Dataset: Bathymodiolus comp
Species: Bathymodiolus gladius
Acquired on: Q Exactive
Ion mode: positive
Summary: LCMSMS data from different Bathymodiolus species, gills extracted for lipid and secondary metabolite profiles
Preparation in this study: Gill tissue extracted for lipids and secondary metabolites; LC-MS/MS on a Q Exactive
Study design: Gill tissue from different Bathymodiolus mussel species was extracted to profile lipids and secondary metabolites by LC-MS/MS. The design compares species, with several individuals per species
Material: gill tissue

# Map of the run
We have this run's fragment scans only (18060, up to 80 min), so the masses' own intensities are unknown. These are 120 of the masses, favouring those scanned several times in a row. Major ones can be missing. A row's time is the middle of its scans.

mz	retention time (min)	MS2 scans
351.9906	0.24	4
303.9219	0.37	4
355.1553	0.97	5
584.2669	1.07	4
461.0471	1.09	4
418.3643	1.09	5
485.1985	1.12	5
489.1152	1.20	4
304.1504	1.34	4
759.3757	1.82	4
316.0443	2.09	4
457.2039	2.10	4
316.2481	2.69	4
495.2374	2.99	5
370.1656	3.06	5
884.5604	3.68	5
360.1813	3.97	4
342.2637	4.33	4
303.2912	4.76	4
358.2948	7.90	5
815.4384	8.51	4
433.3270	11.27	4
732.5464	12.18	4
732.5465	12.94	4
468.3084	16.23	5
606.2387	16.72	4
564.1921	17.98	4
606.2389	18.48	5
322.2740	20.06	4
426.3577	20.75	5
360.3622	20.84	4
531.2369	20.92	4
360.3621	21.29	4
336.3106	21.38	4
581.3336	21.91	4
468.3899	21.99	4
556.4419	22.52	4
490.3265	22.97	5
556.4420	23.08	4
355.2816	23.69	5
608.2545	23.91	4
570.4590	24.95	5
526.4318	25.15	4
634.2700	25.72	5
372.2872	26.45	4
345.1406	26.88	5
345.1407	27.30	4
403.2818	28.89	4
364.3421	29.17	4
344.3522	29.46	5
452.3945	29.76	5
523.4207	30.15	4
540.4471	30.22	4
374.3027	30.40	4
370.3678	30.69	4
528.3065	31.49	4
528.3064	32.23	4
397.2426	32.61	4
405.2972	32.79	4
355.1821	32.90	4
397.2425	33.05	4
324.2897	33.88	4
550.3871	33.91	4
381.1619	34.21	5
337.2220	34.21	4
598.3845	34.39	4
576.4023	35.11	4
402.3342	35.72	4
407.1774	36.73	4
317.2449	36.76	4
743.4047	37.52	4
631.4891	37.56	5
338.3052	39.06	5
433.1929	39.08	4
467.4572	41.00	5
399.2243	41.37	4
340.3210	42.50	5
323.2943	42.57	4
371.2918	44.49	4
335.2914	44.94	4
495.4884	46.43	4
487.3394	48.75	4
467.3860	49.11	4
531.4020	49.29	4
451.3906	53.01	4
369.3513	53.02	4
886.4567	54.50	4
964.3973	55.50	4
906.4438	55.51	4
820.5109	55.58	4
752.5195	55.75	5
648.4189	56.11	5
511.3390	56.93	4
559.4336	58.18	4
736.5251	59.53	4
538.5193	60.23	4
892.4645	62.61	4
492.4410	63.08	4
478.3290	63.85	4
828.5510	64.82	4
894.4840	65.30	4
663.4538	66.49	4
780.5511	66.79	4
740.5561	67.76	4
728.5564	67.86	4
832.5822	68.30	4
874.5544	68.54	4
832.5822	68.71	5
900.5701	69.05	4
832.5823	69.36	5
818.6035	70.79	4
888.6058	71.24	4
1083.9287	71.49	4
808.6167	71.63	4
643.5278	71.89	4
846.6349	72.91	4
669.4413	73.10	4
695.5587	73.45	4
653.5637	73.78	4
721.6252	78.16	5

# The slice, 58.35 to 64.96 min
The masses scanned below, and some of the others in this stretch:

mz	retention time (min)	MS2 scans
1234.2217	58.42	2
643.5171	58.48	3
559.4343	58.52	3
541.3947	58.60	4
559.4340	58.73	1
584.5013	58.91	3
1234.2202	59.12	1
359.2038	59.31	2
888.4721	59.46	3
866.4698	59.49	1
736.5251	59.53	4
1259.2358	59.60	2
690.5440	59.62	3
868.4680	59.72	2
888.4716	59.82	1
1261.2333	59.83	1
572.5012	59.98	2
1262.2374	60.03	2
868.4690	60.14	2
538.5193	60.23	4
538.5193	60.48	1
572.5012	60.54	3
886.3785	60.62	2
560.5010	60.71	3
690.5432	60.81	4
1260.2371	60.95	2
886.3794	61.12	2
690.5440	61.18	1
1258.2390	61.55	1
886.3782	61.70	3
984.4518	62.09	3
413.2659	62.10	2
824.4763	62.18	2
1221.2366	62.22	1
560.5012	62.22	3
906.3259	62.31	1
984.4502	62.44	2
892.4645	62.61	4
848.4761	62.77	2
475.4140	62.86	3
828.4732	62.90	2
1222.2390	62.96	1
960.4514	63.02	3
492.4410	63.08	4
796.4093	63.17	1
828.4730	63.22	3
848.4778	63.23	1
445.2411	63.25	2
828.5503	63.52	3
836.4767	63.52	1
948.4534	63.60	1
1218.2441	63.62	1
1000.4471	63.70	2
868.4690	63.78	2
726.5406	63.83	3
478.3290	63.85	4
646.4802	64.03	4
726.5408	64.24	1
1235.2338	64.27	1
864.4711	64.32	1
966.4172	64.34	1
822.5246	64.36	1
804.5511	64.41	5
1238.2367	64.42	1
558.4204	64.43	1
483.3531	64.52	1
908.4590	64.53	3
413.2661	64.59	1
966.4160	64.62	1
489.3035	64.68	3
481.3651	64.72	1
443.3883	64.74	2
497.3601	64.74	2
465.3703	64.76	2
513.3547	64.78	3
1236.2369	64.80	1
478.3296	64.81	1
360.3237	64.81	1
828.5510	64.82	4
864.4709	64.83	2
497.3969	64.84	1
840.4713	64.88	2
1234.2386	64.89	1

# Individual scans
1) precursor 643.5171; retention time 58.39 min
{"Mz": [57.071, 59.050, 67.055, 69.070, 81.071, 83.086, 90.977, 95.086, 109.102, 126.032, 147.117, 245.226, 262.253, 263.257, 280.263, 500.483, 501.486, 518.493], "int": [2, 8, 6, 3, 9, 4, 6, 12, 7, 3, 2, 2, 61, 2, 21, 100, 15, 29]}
[M+H]+ of C36H71N2O5P; a weak lead is CCCCCCCCCC=CCCC=CC(O)C(COP(=O)(O)CCN)NC(=O)CCCCCCCCCCCCCCC or something close to it.

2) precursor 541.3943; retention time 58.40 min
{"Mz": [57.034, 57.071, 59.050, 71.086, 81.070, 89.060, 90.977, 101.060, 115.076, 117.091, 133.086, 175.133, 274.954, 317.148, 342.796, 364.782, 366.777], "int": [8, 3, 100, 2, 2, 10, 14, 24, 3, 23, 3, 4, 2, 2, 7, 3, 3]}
[M+H]+ of C27H56O10; probably PPG (9), CC(O)COC(C)COC(C)COC(C)COC(C)COC(C)COC(C)COC(C)COC(C)CO or a near isomer. Class: Organooxygen compounds.
Possible structures for C27H56O10 [M+H]+ (probability): PPG (9), CC(O)COC(C)COC(C)COC(C)COC(C)COC(C)COC(C)COC(C)COC(C)CO, p=36%; none of these, p=64%
Peak assignments: 57.034: C3H5O+; 59.050: C3H7O+; 89.060: C4H9O2+; 101.060: C5H9O2+; 117.091: C6H13O2+

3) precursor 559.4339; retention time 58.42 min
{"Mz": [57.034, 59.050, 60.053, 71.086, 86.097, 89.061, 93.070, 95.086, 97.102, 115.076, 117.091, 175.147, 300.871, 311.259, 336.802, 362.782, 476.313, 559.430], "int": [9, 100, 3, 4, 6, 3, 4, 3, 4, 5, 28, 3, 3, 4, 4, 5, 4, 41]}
Ion formula probably C33H60NaO5+.
Peak assignments: 57.034: C3H5O+; 59.050: C3H7O+; 71.086: C5H11+; 115.076: C6H11O2+; 117.091: C6H13O2+; 311.259: C19H35O3+; 559.430: precursor

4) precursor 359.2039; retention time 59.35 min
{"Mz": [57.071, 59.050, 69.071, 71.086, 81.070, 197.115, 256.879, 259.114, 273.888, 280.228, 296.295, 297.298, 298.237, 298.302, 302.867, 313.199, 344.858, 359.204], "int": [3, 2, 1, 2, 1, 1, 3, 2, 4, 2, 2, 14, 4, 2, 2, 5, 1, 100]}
Precursor loses CH2O2 to 313.199. Fragments with one fitting formula: 81.070 C6H9+, 71.086 C5H11+, 69.071 C5H9+, 57.071 C4H9+.

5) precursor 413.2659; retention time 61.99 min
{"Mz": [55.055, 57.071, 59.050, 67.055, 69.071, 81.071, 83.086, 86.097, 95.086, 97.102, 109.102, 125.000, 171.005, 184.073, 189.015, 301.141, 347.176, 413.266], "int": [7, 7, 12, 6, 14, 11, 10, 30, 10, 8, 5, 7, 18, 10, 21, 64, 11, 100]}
Fragments with one fitting formula: 109.102 C8H13+, 97.102 C7H13+, 95.086 C7H11+, 86.097 C5H12N+, 83.086 C6H11+, 81.071 C6H9+, 69.071 C5H9+, 67.055 C5H7+.

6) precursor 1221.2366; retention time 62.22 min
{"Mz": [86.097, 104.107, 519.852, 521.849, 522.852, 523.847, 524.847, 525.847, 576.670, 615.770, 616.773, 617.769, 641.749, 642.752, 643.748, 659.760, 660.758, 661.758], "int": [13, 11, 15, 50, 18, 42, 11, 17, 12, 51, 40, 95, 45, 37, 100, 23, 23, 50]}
Fragments with one fitting formula: 104.107 C5H14NO+, 86.097 C5H12N+.

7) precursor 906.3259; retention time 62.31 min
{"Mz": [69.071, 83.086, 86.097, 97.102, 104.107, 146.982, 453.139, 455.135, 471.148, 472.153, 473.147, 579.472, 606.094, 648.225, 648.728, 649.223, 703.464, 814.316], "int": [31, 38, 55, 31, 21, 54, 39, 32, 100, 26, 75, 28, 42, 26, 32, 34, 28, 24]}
Fragments with one fitting formula: 104.107 C5H14NO+, 97.102 C7H13+, 86.097 C5H12N+, 83.086 C6H11+, 69.071 C5H9+. Possible markers: 104.107 (choline).

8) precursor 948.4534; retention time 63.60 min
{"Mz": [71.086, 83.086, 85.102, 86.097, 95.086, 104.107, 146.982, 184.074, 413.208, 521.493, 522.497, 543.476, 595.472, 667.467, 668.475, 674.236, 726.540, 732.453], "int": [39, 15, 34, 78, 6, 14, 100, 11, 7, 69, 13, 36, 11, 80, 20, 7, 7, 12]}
Fragments with one fitting formula: 104.107 C5H14NO+, 95.086 C7H11+, 86.097 C5H12N+, 85.102 C6H13+, 83.086 C6H11+, 71.086 C5H11+.

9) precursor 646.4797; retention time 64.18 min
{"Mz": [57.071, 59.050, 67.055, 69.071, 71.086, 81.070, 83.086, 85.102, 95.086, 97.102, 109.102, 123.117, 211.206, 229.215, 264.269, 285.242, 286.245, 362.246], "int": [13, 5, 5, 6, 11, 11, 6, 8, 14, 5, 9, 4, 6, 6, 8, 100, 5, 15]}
Tentatively the lipid PE O-30:2 (C35H68NO7P, [M+H]+).
Peak assignments: 57.071: C4H9+; 59.050: C3H7O+; 67.055: C5H7+; 69.071: C5H9+; 71.086: C5H11+; 81.070: C6H9+; 83.086: C6H11+; 85.102: C6H13+; 95.086: C7H11+; 97.102: C7H13+; 109.102: C8H13+; 123.117: C9H15+; 211.206: C14H27O+; 264.269: C18H34N+; 285.242: C17H33O3+; 362.246: C18H37NO4P+

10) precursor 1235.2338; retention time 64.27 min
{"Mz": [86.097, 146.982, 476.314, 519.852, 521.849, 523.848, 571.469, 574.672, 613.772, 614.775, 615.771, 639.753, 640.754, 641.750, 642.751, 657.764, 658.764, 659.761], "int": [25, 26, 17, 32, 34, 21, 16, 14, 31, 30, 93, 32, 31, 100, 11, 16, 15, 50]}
Fragments with one fitting formula: 86.097 C5H12N+.

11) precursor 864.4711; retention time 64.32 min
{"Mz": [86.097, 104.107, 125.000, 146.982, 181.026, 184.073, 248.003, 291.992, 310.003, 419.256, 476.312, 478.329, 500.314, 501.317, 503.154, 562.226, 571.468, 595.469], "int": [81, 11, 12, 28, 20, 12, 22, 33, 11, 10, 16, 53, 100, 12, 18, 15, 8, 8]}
Fragments with one fitting formula: 104.107 C5H14NO+, 86.097 C5H12N+.

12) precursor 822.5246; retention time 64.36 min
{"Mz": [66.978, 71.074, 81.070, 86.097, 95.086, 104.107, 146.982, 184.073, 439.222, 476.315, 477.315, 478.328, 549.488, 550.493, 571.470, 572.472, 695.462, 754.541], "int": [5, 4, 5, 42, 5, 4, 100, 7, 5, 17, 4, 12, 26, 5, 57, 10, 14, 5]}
Fragments with one fitting formula: 95.086 C7H11+, 86.097 C5H12N+.

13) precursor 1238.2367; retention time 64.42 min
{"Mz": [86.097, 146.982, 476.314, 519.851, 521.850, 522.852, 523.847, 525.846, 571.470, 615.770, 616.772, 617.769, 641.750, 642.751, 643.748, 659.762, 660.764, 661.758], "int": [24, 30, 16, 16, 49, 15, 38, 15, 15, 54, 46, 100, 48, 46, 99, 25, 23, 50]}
Fragments with one fitting formula: 86.097 C5H12N+.

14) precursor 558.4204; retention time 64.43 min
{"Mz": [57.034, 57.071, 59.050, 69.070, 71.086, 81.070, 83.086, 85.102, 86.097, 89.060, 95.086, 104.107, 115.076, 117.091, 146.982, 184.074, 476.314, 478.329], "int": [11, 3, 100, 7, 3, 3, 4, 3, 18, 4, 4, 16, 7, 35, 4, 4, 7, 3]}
Likely PPG (9), CC(O)COC(C)COC(C)COC(C)COC(C)COC(C)COC(C)COC(C)COC(C)CO (C27H56O10, [M+NH4]+). Class: Organooxygen compounds.
Possible structures for C27H56O10 [M+NH4]+ (probability): PPG (9), CC(O)COC(C)COC(C)COC(C)COC(C)COC(C)COC(C)COC(C)COC(C)CO, p=88%; none of these, p=12%
Peak assignments: 57.034: C3H5O+; 59.050: C3H7O+; 69.070: C5H9+; 115.076: C6H11O2+; 117.091: C6H13O2+

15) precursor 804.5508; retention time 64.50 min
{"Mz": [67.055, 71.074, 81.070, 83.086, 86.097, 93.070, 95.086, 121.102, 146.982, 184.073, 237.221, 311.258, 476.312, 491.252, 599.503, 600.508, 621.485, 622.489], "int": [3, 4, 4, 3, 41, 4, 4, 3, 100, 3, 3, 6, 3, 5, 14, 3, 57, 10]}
Tentatively the lipid PC 36:4 (C44H80NO8P, [M+Na]+).
Peak assignments: 81.070: C6H9+; 86.097: C5H12N+; 146.982: C2H5NaO4P+; 311.258: C17H36NaO3+; 599.503: C37H68NaO4+

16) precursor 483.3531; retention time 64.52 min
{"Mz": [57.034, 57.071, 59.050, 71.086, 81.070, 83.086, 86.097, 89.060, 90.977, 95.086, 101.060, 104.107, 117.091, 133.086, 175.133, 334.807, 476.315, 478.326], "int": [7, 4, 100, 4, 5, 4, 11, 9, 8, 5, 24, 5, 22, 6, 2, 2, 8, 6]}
Fragments with one fitting formula: 133.086 C6H13O3+, 117.091 C6H13O2+, 101.060 C5H9O2+, 95.086 C7H11+, 89.060 C4H9O2+, 86.097 C5H12N+.

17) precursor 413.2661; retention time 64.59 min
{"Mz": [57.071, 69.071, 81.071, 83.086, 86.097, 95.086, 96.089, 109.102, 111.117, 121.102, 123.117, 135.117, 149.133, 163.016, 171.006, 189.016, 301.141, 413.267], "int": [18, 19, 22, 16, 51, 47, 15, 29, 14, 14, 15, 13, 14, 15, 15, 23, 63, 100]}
Fragments with one fitting formula: 149.133 C11H17+, 135.117 C10H15+, 123.117 C9H15+, 121.102 C9H13+, 111.117 C8H15+, 109.102 C8H13+, 95.086 C7H11+, 86.097 C5H12N+, 83.086 C6H11+, 81.071 C6H9+.

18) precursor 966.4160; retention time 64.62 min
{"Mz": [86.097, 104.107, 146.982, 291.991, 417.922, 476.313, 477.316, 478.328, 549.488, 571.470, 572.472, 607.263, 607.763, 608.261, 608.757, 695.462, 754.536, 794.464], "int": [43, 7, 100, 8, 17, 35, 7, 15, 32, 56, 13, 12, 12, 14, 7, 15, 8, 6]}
Fragments with one fitting formula: 104.107 C5H14NO+, 86.097 C5H12N+.

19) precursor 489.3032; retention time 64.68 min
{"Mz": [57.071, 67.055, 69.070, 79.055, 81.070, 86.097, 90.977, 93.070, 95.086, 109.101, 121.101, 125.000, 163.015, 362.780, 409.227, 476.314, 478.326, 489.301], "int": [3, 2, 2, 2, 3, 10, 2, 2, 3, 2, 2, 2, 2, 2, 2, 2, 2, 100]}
Fragments with one fitting formula: 95.086 C7H11+, 93.070 C7H9+, 86.097 C5H12N+, 81.070 C6H9+, 79.055 C6H7+, 69.070 C5H9+, 67.055 C5H7+.

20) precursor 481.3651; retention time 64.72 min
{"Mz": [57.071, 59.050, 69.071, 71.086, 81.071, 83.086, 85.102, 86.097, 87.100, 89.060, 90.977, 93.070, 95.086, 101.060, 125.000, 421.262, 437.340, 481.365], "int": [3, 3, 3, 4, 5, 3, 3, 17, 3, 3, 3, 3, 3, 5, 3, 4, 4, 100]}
Fragments with one fitting formula: 101.060 C5H9O2+, 95.086 C7H11+, 93.070 C7H9+, 89.060 C4H9O2+, 86.097 C5H12N+, 85.102 C6H13+, 83.086 C6H11+, 81.071 C6H9+, 71.086 C5H11+. Possible markers: 89.060 (polyethylene glycol unit).

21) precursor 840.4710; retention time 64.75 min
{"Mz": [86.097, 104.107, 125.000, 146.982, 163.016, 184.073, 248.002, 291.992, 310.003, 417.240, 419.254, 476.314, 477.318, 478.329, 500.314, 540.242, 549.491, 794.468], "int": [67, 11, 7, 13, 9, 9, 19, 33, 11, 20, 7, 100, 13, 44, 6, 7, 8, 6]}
Fragments with one fitting formula: 104.107 C5H14NO+, 86.097 C5H12N+.

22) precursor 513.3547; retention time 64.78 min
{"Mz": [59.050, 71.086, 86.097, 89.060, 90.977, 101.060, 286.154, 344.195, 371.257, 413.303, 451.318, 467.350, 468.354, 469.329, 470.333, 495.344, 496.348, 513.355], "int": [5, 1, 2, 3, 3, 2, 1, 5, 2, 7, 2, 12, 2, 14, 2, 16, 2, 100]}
Precursor loses CH2O2 to 467.350. Fragments with one fitting formula: 101.060 C5H9O2+, 89.060 C4H9O2+, 86.097 C5H12N+, 71.086 C5H11+. Possible markers: 89.060 (polyethylene glycol unit). Ranked ion formulas (unconfirmed): C27H49N2O7+ 0.48.

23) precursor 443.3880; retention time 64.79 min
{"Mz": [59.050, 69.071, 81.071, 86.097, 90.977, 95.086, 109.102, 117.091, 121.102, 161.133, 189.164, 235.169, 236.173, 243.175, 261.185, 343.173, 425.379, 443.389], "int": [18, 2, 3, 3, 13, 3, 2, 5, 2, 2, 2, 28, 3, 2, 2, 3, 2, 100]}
Likely formula C30H50O2 ([M+H]+, ion C30H51O2+).
Peak assignments: 59.050: C3H7O+; 69.071: C5H9+; 81.071: C6H9+; 95.086: C7H11+; 109.102: C8H13+; 117.091: C6H13O2+; 121.102: C9H13+; 161.133: C12H17+; 189.164: C14H21+; 235.169: C15H23O2+; 243.175: C17H23O+; 261.185: C17H25O2+; 425.379: C30H49O+; 443.389: precursor

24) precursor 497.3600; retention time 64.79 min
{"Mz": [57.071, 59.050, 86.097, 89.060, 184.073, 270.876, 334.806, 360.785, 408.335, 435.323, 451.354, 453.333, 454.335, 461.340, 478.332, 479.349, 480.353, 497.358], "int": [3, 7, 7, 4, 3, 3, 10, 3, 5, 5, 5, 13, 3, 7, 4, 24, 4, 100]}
Precursor loses 2 H2O to 461.340. Fragments with one fitting formula: 89.060 C4H9O2+, 86.097 C5H12N+. Possible markers: 89.060 (polyethylene glycol unit).

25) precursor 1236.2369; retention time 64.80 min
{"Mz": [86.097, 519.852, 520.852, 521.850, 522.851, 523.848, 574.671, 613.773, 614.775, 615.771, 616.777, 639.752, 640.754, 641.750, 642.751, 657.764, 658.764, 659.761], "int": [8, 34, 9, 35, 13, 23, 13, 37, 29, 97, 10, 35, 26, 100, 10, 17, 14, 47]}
Fragments with one fitting formula: 86.097 C5H12N+.

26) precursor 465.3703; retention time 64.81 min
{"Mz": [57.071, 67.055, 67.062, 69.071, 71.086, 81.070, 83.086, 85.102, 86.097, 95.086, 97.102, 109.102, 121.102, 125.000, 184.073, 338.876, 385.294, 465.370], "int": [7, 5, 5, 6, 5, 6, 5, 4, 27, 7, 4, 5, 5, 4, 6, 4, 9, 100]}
Appears at about the same time as scan 23, and the two masses fit one molecule, C30H50O2, as [M+H]+ there and [M+Na]+ here. Going by this scan only: Fragments with one fitting formula: 121.102 C9H13+, 109.102 C8H13+, 97.102 C7H13+, 95.086 C7H11+, 86.097 C5H12N+, 85.102 C6H13+, 83.086 C6H11+, 81.070 C6H9+, 71.086 C5H11+, 69.071 C5H9+, 67.055 C5H7+.

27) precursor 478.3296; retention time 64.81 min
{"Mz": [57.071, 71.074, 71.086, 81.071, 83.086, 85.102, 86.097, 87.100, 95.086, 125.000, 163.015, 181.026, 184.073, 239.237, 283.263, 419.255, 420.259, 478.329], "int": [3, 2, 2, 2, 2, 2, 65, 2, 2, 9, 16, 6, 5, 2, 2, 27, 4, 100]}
Tentatively the lipid LPC 16:0 (C24H50NO7P, [M+H-H2O]+).
Peak assignments: 57.071: C4H9+; 86.097: C5H12N+; 125.000: C2H6O4P+; 163.015: C5H8O4P+; 181.026: C5H10O5P+; 184.073: C5H15NO4P+; 478.329: precursor

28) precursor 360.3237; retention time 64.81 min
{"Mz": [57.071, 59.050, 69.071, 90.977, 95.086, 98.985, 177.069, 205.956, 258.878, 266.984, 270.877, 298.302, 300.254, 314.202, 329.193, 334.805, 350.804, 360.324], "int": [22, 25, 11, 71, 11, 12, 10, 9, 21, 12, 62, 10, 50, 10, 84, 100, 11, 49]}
Ion formula probably C22H43NNaO+. Another ion of the same compound would help confirm this.

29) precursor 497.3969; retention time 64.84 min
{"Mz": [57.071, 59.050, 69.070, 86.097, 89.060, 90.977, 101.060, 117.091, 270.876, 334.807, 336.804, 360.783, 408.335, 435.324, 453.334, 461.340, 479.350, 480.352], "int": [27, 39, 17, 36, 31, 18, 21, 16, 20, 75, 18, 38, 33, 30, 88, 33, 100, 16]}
Fragments with one fitting formula: 117.091 C6H13O2+, 101.060 C5H9O2+, 89.060 C4H9O2+, 86.097 C5H12N+, 69.070 C5H9+. Possible markers: 89.060 (polyethylene glycol unit), 86.097 (leucine or isoleucine immonium).

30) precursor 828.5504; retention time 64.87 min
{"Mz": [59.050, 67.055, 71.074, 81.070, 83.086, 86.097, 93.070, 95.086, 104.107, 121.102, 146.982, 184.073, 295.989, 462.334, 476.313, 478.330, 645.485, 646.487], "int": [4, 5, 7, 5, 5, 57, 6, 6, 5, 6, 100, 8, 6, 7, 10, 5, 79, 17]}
Likely the lipid PC 38:6 (C46H80NO8P, [M+Na]+).
Peak assignments: 59.050: C3H7O+; 67.055: C5H7+; 81.070: C6H9+; 83.086: C6H11+; 86.097: C5H12N+; 93.070: C7H9+; 95.086: C7H11+; 104.107: C5H14NO+; 121.102: C9H13+; 146.982: C2H5NaO4P+; 476.313: C22H48NNaO6P+; 645.485: C34H71NaO7P+

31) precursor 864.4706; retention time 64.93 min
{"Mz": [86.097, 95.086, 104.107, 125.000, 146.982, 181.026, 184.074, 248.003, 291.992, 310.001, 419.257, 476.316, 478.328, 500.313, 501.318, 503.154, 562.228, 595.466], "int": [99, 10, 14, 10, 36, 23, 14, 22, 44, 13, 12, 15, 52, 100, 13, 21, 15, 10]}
Fragments with one fitting formula: 104.107 C5H14NO+, 95.086 C7H11+, 86.097 C5H12N+.

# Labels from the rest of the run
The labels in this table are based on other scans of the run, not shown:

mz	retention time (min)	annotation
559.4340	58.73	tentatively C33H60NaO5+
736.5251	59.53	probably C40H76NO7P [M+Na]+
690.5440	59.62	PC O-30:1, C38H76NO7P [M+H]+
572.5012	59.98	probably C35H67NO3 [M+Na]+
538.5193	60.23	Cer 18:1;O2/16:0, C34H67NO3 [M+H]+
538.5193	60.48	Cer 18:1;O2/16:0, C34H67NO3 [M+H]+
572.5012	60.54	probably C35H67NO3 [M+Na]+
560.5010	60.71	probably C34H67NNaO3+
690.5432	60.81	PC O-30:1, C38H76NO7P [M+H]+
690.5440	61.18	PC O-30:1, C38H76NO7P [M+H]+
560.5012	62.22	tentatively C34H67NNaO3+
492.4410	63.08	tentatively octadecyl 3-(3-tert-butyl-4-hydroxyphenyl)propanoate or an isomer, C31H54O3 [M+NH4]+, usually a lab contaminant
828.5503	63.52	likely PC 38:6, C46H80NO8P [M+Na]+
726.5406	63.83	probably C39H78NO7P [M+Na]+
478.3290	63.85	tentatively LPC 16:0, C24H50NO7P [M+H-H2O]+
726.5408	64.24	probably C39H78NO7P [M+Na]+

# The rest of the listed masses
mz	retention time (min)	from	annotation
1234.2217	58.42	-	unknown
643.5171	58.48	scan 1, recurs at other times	tentatively CCCCCCCCCC=CCCC=CC(O)C(COP(=O)(O)CCN)NC(=O)CCCCCCCCCCCCCCC or an isomer, C36H71N2O5P [M+H]+ (perhaps background, or a peak's tail)
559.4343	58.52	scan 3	tentatively C33H60NaO5+
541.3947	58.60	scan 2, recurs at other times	likely PPG (9) or an isomer, C27H56O10 [M+H]+, usually a lab contaminant (perhaps background, or a peak's tail)
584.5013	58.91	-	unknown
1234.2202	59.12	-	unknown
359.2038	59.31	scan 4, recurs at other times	unknown (perhaps background, or a peak's tail)
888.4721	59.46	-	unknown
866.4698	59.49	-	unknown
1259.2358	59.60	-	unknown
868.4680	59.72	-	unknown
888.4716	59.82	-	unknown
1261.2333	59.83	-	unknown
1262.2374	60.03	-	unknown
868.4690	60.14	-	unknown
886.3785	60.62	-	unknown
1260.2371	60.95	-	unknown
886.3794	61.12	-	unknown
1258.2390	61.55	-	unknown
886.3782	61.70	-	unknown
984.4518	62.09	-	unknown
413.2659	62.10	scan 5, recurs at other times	unknown (perhaps background, or a peak's tail)
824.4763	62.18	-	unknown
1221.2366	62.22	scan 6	unknown
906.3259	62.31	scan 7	unknown
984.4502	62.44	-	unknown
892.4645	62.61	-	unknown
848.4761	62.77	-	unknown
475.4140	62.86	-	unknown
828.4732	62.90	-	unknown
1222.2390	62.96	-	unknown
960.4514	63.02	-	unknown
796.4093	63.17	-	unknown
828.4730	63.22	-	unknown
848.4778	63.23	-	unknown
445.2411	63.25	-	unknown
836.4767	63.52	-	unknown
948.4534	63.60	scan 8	unknown
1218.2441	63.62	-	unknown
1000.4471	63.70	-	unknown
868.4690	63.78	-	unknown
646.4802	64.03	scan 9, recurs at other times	tentatively PE O-30:2, C35H68NO7P [M+H]+ (perhaps background, or a peak's tail)
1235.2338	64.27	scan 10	unknown
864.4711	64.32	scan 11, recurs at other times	unknown (perhaps background, or a peak's tail)
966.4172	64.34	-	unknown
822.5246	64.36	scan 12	unknown
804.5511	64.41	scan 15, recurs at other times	tentatively PC 36:4, C44H80NO8P [M+Na]+ (perhaps background, or a peak's tail)
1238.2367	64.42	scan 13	unknown
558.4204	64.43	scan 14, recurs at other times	likely PPG (9), C27H56O10 [M+NH4]+, usually a lab contaminant (perhaps background, or a peak's tail)
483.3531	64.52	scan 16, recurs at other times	unknown (perhaps background, or a peak's tail)
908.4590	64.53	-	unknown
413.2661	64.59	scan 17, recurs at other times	unknown (perhaps background, or a peak's tail)
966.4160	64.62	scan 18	unknown
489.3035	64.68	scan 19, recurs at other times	unknown (perhaps background, or a peak's tail)
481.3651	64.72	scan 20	unknown
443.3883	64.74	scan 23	probably C30H50O2 [M+H]+
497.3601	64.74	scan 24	unknown
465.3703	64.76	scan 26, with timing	probably [M+Na]+ of the molecule that gives 443.3883 (C30H50O2)
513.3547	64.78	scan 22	unknown
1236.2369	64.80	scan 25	unknown
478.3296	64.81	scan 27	tentatively LPC 16:0, C24H50NO7P [M+H-H2O]+
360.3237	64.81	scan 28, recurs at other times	tentatively C22H43NNaO+ (perhaps background, or a peak's tail)
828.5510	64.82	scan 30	likely PC 38:6, C46H80NO8P [M+Na]+
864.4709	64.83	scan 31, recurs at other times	unknown (perhaps background, or a peak's tail)
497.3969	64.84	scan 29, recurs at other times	unknown (perhaps background, or a peak's tail)
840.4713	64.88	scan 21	unknown
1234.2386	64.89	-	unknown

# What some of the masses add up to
- At 64.74 min, 2 masses probably come from one molecule, C30H50O2: 443.3883 [M+H]+ and 465.3703 [M+Na]+.